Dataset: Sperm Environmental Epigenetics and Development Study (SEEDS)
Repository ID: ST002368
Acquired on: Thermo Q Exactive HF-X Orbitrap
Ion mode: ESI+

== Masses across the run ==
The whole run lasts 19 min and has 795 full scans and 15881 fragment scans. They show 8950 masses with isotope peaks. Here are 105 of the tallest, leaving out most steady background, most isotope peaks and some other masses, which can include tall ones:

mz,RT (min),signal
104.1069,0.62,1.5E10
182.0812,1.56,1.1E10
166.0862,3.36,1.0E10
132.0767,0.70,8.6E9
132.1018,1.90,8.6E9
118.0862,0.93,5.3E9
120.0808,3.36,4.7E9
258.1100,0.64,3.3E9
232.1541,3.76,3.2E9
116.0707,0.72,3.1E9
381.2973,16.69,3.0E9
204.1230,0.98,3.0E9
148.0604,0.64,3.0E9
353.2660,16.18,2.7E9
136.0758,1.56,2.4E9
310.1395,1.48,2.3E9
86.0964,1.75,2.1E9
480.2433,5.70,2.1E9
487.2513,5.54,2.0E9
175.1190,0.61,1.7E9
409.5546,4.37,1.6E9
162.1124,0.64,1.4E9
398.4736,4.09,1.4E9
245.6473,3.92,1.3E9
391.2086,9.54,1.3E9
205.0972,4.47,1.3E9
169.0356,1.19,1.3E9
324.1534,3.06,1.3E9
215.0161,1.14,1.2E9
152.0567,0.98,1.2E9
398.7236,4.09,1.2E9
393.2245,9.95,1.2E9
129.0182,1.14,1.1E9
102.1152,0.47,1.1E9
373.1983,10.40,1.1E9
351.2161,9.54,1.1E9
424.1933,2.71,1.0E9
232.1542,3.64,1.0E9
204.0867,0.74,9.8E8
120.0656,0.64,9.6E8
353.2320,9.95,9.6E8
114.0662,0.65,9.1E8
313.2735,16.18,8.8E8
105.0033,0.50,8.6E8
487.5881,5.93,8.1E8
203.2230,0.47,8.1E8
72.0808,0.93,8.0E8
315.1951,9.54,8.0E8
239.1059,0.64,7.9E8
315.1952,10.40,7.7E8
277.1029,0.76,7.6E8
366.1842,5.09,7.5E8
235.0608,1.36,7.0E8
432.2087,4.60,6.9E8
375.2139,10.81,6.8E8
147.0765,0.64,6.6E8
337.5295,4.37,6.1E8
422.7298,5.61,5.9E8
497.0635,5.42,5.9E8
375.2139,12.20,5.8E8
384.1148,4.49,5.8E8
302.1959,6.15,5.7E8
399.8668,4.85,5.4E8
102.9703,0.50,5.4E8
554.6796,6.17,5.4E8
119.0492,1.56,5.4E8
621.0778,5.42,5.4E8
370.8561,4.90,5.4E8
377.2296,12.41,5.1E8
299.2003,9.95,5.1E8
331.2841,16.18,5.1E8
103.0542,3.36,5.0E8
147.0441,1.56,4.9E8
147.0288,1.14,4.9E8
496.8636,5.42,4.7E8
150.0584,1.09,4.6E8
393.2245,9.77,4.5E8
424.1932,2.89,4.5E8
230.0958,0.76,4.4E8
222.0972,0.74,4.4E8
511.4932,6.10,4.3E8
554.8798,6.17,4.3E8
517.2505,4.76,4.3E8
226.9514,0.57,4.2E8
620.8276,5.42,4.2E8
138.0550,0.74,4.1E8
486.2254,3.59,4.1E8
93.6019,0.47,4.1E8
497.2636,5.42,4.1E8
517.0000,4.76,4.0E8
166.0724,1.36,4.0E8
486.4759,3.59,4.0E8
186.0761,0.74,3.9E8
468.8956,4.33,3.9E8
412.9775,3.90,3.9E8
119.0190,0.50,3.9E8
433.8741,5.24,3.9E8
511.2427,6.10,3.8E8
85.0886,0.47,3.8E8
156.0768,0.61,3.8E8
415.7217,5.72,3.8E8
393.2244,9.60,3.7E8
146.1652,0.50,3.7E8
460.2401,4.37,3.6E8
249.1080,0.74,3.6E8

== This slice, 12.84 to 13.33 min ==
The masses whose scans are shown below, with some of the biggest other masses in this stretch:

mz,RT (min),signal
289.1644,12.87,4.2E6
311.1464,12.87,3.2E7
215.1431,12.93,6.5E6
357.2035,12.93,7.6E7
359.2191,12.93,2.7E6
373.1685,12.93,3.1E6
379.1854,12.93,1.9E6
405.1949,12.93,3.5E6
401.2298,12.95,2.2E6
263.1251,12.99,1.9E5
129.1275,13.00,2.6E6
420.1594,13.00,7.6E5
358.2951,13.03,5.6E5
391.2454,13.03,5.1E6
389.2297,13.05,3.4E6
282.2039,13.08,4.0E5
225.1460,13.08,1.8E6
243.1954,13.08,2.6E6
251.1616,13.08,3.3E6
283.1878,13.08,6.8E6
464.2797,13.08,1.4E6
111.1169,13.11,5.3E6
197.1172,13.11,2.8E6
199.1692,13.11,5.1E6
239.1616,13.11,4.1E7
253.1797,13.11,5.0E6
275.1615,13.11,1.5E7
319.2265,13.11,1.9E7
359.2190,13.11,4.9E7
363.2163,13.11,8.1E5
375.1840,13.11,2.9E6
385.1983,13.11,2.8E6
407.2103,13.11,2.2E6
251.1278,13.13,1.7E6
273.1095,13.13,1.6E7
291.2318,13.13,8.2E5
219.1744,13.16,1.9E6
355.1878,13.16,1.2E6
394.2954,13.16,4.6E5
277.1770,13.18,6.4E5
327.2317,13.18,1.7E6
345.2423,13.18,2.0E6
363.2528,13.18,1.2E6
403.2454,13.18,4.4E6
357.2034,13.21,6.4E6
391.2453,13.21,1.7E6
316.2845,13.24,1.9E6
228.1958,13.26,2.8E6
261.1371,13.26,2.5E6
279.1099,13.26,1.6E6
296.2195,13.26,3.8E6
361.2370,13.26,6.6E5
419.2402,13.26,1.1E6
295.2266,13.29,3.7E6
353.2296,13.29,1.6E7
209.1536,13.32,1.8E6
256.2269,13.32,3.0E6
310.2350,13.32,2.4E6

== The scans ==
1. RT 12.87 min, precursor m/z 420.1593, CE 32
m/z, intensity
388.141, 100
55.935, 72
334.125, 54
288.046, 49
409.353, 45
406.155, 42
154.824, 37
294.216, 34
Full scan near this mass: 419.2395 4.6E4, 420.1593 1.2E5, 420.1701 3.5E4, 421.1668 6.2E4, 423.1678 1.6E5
Reads as iron adduct ion (FeC18H35NO4Cl+). This scan alone may not settle the call. Estimated probability 0.81.

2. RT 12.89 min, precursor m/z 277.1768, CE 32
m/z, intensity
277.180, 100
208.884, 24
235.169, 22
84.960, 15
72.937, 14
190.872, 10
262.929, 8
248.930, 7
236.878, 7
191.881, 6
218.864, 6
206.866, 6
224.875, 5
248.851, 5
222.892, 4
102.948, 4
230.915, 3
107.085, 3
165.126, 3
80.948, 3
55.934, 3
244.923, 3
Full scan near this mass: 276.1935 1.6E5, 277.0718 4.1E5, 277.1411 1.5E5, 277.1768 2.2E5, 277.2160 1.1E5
Reads as inorganic or metal-containing ion. Estimated probability 0.80. The spectrum may be mixed.

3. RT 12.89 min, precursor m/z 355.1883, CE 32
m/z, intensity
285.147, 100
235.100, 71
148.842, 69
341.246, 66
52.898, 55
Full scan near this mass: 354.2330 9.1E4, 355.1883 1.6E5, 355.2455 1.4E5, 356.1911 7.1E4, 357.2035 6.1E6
Best ion formula, uncertain: C20H28NaO4+.

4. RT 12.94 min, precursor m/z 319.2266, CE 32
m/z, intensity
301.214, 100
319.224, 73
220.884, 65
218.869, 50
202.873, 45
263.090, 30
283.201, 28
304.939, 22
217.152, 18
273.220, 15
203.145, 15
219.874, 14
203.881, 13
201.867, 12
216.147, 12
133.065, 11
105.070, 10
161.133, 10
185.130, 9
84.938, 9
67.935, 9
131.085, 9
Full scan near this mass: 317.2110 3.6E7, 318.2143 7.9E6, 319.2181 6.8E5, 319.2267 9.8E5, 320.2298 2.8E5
Fragments with one fitting formula: 131.085 C10H11+, 105.070 C8H9+. The spectrum may be mixed.

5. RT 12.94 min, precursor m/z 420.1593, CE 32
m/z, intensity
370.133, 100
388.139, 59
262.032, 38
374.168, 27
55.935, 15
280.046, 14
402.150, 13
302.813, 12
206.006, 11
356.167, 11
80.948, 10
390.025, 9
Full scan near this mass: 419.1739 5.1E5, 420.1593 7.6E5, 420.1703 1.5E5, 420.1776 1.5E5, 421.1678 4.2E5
Reads as iron adduct ion (FeC18H35NO4Cl+). Estimated probability 0.61.

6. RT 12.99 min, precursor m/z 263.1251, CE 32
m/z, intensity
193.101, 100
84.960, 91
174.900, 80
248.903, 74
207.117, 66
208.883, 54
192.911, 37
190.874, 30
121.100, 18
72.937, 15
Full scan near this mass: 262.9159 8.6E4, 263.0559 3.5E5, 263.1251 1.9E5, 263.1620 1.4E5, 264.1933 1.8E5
Reads as inorganic or metal-containing ion. Estimated probability 0.80. The spectrum may be mixed.

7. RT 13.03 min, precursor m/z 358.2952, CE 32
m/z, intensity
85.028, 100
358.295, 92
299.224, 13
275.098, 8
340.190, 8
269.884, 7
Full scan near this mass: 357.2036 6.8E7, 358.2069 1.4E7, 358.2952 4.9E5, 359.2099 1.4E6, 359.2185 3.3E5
Best ion formula, uncertain: C20H40NO4+. Estimated probability 0.82. Class: Fatty Acyls. The spectrum may be mixed.
Peak assignments:
  358.295 C20H40NO4+ precursor
  85.028 C4H5O2+

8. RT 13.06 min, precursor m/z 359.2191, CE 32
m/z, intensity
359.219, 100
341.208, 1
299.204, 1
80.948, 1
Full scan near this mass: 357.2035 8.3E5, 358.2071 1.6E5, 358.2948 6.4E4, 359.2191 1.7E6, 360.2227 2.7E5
Composition C20H32NaO4+; not identified further. Estimated probability 0.96.
Peak assignments:
  359.219 C20H32NaO4+ precursor
  341.208 C20H30NaO3+ loss of H2O

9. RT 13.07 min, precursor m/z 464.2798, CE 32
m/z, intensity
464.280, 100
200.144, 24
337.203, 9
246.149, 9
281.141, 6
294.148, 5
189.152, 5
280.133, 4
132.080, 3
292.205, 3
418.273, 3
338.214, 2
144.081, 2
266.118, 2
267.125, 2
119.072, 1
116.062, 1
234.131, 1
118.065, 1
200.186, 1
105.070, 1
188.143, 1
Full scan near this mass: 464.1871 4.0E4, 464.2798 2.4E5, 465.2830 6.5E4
Likely formula C29H37NO4 ([M+H]+, ion C29H38NO4+). Estimated probability 0.89.
Peak assignments:
  464.280 C29H38NO4+ precursor
  418.273 C28H36NO2+ loss of CH2O2
  337.203 C22H27NO2+•
  294.148 C19H20NO2+
  281.141 C18H19NO2+•
  280.133 C18H18NO2+
  266.118 C17H16NO2+
  246.149 C15H20NO2+
  200.144 C14H18N+
  189.152 C13H19N+•
  188.143 C13H18N+
  144.081 C10H10N+
  132.080 C9H10N+
  118.065 C8H8N+
  105.070 C8H9+

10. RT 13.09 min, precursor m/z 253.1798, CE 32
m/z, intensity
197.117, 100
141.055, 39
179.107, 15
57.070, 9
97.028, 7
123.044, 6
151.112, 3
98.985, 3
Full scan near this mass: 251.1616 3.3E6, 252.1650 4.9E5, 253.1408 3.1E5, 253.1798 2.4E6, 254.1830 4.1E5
Likely formula C15H24O3 ([M+H]+, ion C15H25O3+). Estimated probability 0.95.
Peak assignments:
  197.117 C11H17O3+ loss of C4H8
  179.107 C11H15O2+ loss of C4H10O
  141.055 C7H9O3+
  123.044 C7H7O2+
  97.028 C5H5O2+
  57.070 C4H9+
Candidates for C15H24O3 [M+H]+, with the chance of each:
  5,7-ditert-butyl-8-oxabicyclo[3.2.1]octane-3,6-dione, CC(C)(C)C1C(=O)C2(C(C)(C)C)CC(=O)CC1O2 (0.09)
  CC(C)(C)CC(=O)C=CC=CC(=O)OC(C)(C)C (in silico) (0.04)
  other (0.87)

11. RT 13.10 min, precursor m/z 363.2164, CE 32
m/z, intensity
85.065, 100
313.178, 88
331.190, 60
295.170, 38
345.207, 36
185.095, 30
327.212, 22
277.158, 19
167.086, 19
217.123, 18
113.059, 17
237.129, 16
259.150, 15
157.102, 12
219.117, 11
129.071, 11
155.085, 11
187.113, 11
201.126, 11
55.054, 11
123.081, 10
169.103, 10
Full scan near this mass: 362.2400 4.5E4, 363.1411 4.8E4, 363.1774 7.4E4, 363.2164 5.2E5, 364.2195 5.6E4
Likely formula C21H30O5 ([M+H]+, ion C21H31O5+). Estimated probability 0.71.
Peak assignments:
  345.207 C21H29O4+ loss of H2O
  331.190 C20H27O4+ loss of CH4O
  295.170 C20H23O2+
  277.158 C20H21O+
  217.123 C14H17O2+
  167.086 C13H11+
  157.102 C12H13+
  155.085 C12H11+
  129.071 C10H9+
  123.081 C8H11O+
  113.059 C6H9O2+
  85.065 C5H9O+
  55.054 C4H7+

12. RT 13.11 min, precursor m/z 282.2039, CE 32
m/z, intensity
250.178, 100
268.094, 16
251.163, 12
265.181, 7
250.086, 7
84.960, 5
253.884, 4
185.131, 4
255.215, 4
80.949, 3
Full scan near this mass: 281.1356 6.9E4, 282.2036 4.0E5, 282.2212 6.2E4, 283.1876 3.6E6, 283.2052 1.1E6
Mass differences fit CH5N to 251.163, CH4O to 250.178.

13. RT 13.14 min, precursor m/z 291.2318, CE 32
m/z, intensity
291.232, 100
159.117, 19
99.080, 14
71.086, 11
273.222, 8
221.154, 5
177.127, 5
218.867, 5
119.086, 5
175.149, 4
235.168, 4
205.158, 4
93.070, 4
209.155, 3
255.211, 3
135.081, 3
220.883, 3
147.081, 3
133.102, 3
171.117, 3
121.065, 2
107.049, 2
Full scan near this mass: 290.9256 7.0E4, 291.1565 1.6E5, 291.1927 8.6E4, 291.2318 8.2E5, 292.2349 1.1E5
Composition C19H31O2+; not identified further. Estimated probability 1.00.
Peak assignments:
  291.232 C19H31O2+ precursor
  273.222 C19H29O+ loss of H2O
  255.211 C19H27+ loss of 2 H2O
  221.154 C14H21O2+ loss of C5H10
  205.158 C14H21O+ loss of C5H10O
  177.127 C12H17O+
  175.149 C13H19+
  159.117 C12H15+
  147.081 C10H11O+
  135.081 C9H11O+
  133.102 C10H13+
  121.065 C8H9O+
  119.086 C9H11+
  107.049 C7H7O+
  99.080 C6H11O+
  93.070 C7H9+
  71.086 C5H11+

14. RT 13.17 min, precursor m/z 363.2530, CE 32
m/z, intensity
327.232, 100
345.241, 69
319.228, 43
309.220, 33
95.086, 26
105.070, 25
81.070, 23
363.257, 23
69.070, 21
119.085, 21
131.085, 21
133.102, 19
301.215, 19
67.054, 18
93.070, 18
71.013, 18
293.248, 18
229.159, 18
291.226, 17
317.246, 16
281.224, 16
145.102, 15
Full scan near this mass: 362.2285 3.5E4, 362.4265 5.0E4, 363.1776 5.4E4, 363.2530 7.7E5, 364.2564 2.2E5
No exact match. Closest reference: Prostaglandin E2, CCCCCC(O)C=CC1C(O)CC(=O)C1CC=CCCCC(=O)O ([M+H-H2O]+ 335.2217), shifted by +28.0313 (+C2H4). Ion formula C22H35O4+. Treat the relationship as a lead only.
Peak assignments:
  363.257 C22H35O4+ precursor
  345.241 C22H33O3+ loss of H2O
  327.232 C22H31O2+ loss of 2 H2O
  319.228 C20H31O3+ loss of C2H4O
  293.248 C19H33O2+ loss of C3H2O2
  229.159 C16H21O+
  145.102 C11H13+
  133.102 C10H13+
  131.085 C10H11+
  119.085 C9H11+
  105.070 C8H9+
  95.086 C7H11+
  93.070 C7H9+
  81.070 C6H9+
  71.013 C3H3O2+
  69.070 C5H9+
  67.054 C5H7+

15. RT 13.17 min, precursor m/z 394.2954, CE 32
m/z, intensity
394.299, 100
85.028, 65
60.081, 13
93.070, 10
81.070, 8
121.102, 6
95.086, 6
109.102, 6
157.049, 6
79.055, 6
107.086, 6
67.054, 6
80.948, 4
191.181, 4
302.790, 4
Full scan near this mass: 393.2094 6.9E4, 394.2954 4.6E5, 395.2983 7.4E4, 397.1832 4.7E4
C23H40NO4, [M]+: CAR 16:3 or an isomer (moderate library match). Compound class: acylcarnitine.
Peak assignments:
  394.299 C23H40NO4+ precursor
  121.102 C9H13+
  107.086 C8H11+
  95.086 C7H11+
  93.070 C7H9+
  85.028 C4H5O2+
  79.055 C6H7+

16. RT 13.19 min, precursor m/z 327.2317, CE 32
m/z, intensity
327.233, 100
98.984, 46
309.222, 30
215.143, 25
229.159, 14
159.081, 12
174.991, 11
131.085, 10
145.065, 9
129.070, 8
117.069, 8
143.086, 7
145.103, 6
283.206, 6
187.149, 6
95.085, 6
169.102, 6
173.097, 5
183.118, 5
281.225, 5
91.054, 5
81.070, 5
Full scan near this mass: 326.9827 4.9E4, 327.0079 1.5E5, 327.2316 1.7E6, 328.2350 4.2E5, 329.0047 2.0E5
Appears at about the same time as scan 14, which has this ion among its fragments, so it may be a piece broken off in the ion source. From this scan alone: Composition C22H31O2+; not identified further. Estimated probability 1.00.
Peak assignments:
  327.233 C22H31O2+ precursor
  309.222 C22H29O+ loss of H2O
  283.206 C20H27O+ loss of C2H4O
  229.159 C16H21O+ loss of C6H10O
  215.143 C15H19O+
  183.118 C14H15+
  173.097 C12H13O+
  169.102 C13H13+
  159.081 C11H11O+
  145.065 C10H9O+
  143.086 C11H11+
  131.085 C10H11+
  129.070 C10H9+
  117.069 C9H9+
  95.085 C7H11+
  91.054 C7H7+
  81.070 C6H9+
Candidates for C22H32O3 [M+H-H2O]+, with the chance of each:
  1a,1b-dihomo-15-deoxy-delta-12,14-pgj2, CCCCCC=CC=C1C(=O)C=CC1CC=CCCCCCC(=O)O (0.11)
  CCCCCC=CC=C1C=CC(=O)C1CC=CCCCCCC(=O)O (in silico) (0.03)
  other (0.86)

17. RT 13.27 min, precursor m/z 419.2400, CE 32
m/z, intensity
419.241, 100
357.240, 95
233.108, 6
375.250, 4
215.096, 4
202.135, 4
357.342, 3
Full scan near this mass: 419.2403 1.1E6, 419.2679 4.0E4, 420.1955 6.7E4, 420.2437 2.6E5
Likely formula C22H36O6 ([M+Na]+, ion C22H36NaO6+). Estimated probability 0.93. Class: Prenol lipids.
Peak assignments:
  419.241 C22H36NaO6+ precursor
  375.250 C21H36NaO4+ loss of CO2
  357.240 C21H34NaO3+ loss of CH2O3

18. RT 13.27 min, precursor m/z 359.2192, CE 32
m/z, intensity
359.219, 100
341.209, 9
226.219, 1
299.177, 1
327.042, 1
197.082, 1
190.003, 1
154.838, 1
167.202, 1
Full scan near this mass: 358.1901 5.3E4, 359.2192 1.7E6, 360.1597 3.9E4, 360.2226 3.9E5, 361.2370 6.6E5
Likely formula C20H32O4 ([M+Na]+, ion C20H32NaO4+). Estimated probability 0.91.
Peak assignments:
  359.219 C20H32NaO4+ precursor
  341.209 C20H30NaO3+ loss of H2O

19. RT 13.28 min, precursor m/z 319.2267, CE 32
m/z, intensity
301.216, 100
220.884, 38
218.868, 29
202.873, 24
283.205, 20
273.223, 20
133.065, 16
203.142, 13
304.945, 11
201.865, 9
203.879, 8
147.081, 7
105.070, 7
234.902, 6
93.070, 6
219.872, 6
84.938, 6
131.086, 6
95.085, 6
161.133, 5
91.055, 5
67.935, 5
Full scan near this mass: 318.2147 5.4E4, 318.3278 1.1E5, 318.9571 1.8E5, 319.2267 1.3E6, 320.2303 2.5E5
Composition C20H31O3+; not identified further. Estimated probability 1.00.
Peak assignments:
  301.216 C20H29O2+ loss of H2O
  283.205 C20H27O+ loss of 2 H2O
  203.142 C14H19O+
  161.133 C12H17+
  147.081 C10H11O+
  133.065 C9H9O+
  131.086 C10H11+
  105.070 C8H9+
  95.085 C7H11+
  93.070 C7H9+
  91.055 C7H7+
Candidates, with the chance of each:
  PGB1, CCCCCC(O)C=CC1=C(CCCCCCC(=O)O)C(=O)CC1 as [M+H-H2O]+ (0.46)
  alprostadil, CCCCCC(O)C=CC1C(O)CC(=O)C1CCCCCCC(=O)O as [M+H-2H2O]+ (0.12)
  CCCCCC(O)C=CC1=C(CCCCCCC(=O)O)CCC1=O as [M+H-H2O]+ (0.10)
  CCCCCC1C(=O)C=CC1C=CC(O)CCCCCCC(=O)O as [M+H-H2O]+ (0.04)
  CCCCCC1=C(C=CC(O)CCCCCCC(=O)O)C(=O)CC1 as [M+H-H2O]+ (0.03)
  other (0.25)

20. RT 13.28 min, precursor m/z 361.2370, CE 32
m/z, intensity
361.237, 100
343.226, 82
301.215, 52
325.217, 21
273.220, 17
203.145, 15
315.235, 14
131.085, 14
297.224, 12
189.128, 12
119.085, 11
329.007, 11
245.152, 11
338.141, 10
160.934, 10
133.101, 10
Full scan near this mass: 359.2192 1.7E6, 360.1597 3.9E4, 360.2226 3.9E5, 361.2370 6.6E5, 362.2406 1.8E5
Composition C22H33O4+; not identified further. Estimated probability 0.99.
Peak assignments:
  361.237 C22H33O4+ precursor
  343.226 C22H31O3+ loss of H2O
  325.217 C22H29O2+ loss of 2 H2O
  301.215 C20H29O2+ loss of C2H4O2
  189.128 C13H17O+
  133.101 C10H13+
  131.085 C10H11+
  119.085 C9H11+
Candidates for C22H32O4 [M+H]+, with the chance of each:
  CC(C(=O)O)C1CCC2C3CCC4CC5CCC4(C)C3(O5)C(=O)CC12C (0.13)
  CC1CC2C3CCC4CC(=O)CCC4(C)C3=CCC2(C)C1(O)C(=O)CO (0.05)
  CC(=O)C1CCC2C3CC(C)C4(O)CC(=O)CCC4(C)C3C(=O)CC12C (0.03)
  other (0.79)

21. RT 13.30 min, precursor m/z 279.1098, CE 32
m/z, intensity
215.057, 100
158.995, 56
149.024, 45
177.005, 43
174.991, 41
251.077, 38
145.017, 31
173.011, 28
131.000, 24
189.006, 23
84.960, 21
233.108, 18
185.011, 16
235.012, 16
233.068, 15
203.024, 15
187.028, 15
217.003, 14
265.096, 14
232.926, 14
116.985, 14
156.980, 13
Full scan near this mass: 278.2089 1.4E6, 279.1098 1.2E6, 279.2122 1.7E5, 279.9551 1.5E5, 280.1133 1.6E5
Mass differences fit C2H6O to 233.068.

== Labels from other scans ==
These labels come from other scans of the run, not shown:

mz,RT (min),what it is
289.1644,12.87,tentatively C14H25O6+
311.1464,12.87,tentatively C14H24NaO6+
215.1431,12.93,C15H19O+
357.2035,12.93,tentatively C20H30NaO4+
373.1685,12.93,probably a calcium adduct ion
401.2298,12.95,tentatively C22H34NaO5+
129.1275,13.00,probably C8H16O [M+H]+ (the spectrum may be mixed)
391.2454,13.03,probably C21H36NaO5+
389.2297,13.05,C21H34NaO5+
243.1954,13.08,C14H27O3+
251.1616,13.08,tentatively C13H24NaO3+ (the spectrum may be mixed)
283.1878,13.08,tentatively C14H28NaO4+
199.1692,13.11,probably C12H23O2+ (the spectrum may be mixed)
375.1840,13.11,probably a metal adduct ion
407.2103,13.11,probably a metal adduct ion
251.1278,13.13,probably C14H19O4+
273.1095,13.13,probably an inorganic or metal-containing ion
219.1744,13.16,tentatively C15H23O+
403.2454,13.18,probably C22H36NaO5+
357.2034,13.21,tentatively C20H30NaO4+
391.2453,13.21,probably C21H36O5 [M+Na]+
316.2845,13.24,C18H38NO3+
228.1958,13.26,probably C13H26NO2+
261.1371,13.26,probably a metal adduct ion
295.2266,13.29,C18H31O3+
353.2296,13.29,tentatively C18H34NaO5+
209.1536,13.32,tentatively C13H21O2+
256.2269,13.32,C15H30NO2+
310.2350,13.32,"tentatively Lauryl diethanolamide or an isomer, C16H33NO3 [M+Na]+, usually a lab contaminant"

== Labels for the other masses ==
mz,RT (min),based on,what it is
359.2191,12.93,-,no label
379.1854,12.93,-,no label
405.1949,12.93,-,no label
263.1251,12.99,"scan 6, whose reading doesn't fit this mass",no label
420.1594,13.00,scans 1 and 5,probably an iron adduct ion
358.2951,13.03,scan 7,tentatively C20H40NO4+ (the spectrum may be mixed)
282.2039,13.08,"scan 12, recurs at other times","no label (perhaps background, or a peak's tail)"
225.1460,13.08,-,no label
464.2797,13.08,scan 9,probably C29H37NO4 [M+H]+
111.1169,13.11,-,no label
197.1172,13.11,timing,probably an in-source fragment of the molecule that gives 253.1797 (C15H24O3)
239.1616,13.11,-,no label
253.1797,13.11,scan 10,probably C15H24O3 [M+H]+
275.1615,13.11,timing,probably [M+Na]+ of the molecule that gives 253.1797 (C15H24O3)
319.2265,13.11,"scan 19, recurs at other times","C20H31O3+ (perhaps background, or a peak's tail)"
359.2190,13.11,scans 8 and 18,probably C20H32O4 [M+Na]+
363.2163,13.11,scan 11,probably C21H30O5 [M+H]+
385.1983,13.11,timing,probably [M+Na]+ of the molecule that gives 363.2163 (C21H30O5)
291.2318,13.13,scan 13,C19H31O2+
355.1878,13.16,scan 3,tentatively C20H28NaO4+
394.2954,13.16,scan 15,"tentatively CAR 16:3 or an isomer, C23H40NO4 [M]+"
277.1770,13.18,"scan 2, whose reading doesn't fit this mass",no label
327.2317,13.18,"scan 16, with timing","C22H31O2+, probably an in-source fragment of the molecule that gives 363.2528 (C22H35O4+)"
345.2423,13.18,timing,probably an in-source fragment of the molecule that gives 363.2528 (C22H35O4+)
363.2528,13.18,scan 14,C22H35O4+
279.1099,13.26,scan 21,no label
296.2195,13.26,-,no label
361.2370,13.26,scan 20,C22H33O4+
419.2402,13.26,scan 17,probably C22H36O6 [M+Na]+

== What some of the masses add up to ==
- At 13.11 min, 3 masses probably come from one molecule, C15H24O3: 253.1797 [M+H]+, 275.1615 [M+Na]+ and 197.1172 fragment.
- At 13.11 min, 2 masses probably come from one molecule, C21H30O5: 363.2163 [M+H]+ and 385.1983 [M+Na]+.